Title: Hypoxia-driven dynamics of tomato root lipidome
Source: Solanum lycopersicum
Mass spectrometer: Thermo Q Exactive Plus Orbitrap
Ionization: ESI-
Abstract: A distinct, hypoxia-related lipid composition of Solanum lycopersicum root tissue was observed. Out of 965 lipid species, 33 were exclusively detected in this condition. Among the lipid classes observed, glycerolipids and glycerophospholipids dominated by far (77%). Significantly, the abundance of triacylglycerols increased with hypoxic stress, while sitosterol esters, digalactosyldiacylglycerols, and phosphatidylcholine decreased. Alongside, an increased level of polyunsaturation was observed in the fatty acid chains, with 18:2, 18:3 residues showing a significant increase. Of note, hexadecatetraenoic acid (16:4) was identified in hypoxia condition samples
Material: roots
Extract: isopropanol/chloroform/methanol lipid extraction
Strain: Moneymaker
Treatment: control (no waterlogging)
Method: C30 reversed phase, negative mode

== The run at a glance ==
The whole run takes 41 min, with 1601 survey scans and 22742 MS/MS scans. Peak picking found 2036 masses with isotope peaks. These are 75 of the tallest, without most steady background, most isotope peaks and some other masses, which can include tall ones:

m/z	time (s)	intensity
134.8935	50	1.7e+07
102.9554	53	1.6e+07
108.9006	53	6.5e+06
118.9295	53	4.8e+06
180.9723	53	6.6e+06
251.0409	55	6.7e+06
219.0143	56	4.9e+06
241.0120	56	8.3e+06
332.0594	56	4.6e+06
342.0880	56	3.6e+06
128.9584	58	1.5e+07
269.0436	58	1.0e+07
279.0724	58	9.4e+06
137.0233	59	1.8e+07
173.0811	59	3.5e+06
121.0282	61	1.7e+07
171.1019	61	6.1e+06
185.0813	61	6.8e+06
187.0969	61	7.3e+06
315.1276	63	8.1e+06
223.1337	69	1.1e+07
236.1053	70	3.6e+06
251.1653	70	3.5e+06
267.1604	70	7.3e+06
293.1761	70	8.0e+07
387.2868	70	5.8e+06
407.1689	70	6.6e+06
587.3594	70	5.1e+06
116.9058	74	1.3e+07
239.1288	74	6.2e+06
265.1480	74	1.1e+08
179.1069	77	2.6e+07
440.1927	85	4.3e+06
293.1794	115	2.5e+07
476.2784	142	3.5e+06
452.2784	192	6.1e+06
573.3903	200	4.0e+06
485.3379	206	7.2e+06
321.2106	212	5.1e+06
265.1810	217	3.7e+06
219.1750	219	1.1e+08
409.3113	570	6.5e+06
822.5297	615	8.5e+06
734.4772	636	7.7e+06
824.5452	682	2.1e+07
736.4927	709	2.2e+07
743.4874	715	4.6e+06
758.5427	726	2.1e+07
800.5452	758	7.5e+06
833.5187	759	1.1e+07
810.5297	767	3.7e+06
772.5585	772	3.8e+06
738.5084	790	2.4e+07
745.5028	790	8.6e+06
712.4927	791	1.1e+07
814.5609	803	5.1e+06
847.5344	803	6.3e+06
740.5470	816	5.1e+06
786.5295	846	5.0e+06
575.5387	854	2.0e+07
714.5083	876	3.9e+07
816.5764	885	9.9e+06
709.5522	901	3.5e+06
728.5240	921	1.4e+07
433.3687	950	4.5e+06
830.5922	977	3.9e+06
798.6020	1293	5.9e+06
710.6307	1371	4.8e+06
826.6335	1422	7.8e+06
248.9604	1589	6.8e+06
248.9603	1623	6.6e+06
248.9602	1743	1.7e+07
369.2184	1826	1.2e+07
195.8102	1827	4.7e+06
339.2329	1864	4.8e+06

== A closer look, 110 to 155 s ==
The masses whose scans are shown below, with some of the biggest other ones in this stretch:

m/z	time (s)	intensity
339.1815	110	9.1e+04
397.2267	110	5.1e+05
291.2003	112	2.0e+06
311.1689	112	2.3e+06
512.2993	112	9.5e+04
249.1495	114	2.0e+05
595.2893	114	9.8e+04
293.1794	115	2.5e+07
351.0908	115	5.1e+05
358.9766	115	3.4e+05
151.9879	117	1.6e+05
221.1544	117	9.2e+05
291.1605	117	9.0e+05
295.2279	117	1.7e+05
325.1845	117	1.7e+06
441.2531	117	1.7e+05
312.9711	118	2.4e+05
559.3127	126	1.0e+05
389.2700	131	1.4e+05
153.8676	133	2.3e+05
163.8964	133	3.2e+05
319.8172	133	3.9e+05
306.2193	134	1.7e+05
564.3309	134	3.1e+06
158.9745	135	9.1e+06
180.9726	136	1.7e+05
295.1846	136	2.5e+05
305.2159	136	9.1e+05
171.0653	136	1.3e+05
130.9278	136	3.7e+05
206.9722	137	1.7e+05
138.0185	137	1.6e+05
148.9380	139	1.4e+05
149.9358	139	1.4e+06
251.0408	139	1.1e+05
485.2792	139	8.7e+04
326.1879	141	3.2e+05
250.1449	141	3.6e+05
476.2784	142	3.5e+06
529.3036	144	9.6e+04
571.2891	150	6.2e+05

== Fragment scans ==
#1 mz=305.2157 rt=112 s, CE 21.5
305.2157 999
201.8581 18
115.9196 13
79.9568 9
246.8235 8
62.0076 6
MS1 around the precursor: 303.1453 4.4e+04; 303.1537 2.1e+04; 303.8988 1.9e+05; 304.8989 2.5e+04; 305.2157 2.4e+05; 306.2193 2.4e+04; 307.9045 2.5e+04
Composition C16H33O3S-; not identified further. This scan alone may not settle the call.

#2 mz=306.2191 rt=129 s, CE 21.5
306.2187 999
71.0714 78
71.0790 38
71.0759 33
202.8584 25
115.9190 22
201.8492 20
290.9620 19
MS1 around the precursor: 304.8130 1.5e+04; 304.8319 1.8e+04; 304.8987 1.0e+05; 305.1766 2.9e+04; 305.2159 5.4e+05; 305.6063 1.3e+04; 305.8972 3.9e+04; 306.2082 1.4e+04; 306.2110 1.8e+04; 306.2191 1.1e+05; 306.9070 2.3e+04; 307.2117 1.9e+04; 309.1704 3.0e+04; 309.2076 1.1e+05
Composition C16H33O3S-; not identified further. The selected precursor is its M+1 isotope peak.

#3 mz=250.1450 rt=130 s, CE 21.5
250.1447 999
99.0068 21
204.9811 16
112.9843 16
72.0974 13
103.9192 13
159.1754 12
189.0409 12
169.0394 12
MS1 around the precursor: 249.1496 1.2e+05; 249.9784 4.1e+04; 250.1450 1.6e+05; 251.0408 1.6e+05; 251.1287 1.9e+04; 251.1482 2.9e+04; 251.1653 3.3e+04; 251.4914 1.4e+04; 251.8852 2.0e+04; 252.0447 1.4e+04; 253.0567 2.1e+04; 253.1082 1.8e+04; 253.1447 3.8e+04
Reads as inorganic or metal-containing ion. This scan alone may not settle the call. Estimated probability 0.78.

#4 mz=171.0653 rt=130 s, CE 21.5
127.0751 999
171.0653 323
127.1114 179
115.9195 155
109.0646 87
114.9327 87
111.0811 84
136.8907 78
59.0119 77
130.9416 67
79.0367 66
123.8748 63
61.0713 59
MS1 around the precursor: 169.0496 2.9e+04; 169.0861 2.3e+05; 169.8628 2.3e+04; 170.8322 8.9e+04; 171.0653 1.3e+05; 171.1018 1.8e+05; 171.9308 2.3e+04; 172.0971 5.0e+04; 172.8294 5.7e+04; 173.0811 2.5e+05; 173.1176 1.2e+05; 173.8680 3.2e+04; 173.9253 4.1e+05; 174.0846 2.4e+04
Precursor loses CO2 to 127.0751. The spectrum may be mixed.

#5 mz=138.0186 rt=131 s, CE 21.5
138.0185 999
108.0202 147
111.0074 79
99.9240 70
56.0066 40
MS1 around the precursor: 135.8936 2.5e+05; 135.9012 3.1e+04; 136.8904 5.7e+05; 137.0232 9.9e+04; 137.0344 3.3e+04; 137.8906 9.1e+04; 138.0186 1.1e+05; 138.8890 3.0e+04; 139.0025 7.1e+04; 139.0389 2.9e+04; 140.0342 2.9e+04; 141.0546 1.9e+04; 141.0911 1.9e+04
Reads as inorganic or metal-containing ion. This scan alone may not settle the call. Estimated probability 0.73.

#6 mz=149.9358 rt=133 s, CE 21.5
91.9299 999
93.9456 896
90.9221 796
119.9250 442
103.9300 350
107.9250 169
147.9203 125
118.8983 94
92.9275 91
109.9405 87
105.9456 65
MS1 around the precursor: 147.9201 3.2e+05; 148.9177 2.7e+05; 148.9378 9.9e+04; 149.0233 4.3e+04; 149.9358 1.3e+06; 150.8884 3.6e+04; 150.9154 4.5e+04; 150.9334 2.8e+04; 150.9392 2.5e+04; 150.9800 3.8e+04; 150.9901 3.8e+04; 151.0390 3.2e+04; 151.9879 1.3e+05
Reads as inorganic or metal-containing ion. Estimated probability 0.80.

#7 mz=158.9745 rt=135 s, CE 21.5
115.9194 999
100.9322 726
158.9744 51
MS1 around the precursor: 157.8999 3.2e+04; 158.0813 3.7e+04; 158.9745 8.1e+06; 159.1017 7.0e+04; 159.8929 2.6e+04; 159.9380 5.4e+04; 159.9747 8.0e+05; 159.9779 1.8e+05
Reads as inorganic or metal-containing ion. Estimated probability 0.80.

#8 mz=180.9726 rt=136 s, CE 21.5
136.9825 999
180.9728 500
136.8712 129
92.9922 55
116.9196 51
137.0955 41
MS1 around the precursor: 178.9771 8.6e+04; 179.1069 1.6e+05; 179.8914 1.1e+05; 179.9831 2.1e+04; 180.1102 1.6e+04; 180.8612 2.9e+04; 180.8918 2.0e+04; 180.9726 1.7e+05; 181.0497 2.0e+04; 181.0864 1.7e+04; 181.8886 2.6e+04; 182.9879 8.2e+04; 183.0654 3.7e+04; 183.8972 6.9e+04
Reads as inorganic or metal-containing ion. Estimated probability 0.80.

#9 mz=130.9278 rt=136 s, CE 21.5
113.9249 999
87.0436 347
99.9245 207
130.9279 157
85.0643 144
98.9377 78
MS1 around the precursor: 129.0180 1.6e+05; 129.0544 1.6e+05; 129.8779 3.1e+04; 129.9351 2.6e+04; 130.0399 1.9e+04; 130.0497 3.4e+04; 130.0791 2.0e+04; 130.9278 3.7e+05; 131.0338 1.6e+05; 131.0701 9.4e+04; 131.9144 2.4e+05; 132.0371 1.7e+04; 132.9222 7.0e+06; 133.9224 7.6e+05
Reads as inorganic or metal-containing ion. Estimated probability 0.80.

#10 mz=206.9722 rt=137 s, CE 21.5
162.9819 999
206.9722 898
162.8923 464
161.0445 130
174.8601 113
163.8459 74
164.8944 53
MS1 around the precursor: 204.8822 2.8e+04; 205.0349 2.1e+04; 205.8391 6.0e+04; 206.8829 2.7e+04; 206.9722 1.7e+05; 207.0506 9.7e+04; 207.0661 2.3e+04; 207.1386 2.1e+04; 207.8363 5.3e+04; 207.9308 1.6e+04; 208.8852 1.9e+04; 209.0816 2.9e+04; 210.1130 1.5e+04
Reads as inorganic or metal-containing ion. Estimated probability 0.80.

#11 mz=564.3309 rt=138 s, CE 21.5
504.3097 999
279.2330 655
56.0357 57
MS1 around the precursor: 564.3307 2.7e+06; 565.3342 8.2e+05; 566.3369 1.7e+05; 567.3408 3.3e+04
Fragments are those of a lysophosphatidylcholine. Mass fits LPC 18:2, C26H50NO7P, as [M+HCOO]-.
Fragment ions: 504.3097 C25H47NO7P- (C2H4O2 lost) | 279.2330 C18H31O2-

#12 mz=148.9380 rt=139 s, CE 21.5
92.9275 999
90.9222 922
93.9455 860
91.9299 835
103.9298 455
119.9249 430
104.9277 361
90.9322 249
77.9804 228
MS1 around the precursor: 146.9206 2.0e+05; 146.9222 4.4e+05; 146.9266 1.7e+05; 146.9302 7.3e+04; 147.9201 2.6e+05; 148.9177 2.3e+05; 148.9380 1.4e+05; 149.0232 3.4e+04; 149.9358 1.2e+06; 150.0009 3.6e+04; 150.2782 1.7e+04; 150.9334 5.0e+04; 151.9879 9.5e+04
Reads as inorganic or metal-containing ion. Estimated probability 0.80. The spectrum may be mixed.

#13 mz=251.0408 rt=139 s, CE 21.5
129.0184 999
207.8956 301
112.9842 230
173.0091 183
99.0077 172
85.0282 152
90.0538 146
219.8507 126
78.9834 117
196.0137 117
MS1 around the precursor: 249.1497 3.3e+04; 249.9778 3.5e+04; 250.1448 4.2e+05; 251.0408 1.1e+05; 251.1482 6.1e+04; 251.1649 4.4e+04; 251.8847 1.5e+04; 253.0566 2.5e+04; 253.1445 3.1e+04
Composition C8H11O9-; not identified further.

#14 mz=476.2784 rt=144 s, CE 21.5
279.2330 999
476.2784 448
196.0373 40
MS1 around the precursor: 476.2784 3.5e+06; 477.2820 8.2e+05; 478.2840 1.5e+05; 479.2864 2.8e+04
C23H43NO7P-; most likely C23H44NO7P as [M-H]-. No structure assigned. Estimated probability 1.00. Class: Glycerophospholipids.
Fragment ions: 476.2784 C23H43NO7P- precursor | 279.2330 C18H31O2- | 196.0373 C5H11NO5P-

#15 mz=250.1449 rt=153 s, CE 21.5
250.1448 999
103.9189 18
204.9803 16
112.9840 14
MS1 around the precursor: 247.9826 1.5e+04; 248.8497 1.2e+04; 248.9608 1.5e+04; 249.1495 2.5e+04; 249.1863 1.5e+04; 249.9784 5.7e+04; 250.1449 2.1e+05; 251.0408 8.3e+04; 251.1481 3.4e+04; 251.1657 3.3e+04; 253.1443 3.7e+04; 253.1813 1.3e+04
Reads as inorganic or metal-containing ion. This scan alone may not settle the call. Estimated probability 0.78.

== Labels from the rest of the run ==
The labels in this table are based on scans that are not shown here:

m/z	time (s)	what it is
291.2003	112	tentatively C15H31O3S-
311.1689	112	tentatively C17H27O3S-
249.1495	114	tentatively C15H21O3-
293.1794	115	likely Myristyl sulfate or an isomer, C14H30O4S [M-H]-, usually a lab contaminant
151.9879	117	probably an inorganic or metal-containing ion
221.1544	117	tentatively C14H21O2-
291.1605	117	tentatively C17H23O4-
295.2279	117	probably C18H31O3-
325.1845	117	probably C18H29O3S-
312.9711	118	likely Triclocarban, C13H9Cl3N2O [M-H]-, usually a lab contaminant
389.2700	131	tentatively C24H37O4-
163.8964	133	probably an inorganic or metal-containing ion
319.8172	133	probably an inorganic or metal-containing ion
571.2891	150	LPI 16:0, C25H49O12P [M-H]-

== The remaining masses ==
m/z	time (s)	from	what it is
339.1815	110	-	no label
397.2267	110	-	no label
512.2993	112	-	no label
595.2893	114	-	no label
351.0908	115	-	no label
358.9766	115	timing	probably [M+HCOO]- of the molecule that gives 312.9711 (likely Triclocarban), usually a lab contaminant
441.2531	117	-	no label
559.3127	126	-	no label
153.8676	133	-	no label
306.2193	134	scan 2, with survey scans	probably an isotope peak of 305.2159
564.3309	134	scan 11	LPC 18:2, C26H50NO7P [M+HCOO]-
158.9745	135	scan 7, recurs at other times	probably an inorganic or metal-containing ion (perhaps background, or a peak's tail)
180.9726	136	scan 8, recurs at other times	probably an inorganic or metal-containing ion (perhaps background, or a peak's tail)
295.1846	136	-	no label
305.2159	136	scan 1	probably C16H33O3S-
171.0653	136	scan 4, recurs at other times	no label (perhaps background, or a peak's tail)
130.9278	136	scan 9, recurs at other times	probably an inorganic or metal-containing ion (perhaps background, or a peak's tail)
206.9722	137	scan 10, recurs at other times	probably an inorganic or metal-containing ion (perhaps background, or a peak's tail)
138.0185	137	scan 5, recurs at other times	probably an inorganic or metal-containing ion (perhaps background, or a peak's tail)
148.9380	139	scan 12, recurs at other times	probably an inorganic or metal-containing ion (perhaps background, or a peak's tail)
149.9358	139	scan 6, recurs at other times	probably an inorganic or metal-containing ion (perhaps background, or a peak's tail)
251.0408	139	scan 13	probably C8H11O9-
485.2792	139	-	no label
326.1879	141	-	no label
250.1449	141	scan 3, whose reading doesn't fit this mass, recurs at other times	no label (perhaps background, or a peak's tail)
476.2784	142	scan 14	probably C23H44NO7P [M-H]-
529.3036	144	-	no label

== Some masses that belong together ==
- At 118 s, 2 masses probably come from one molecule, likely Triclocarban (C13H9Cl3N2O), usually a lab contaminant: 312.9711 [M-H]- and 358.9766 [M+HCOO]-.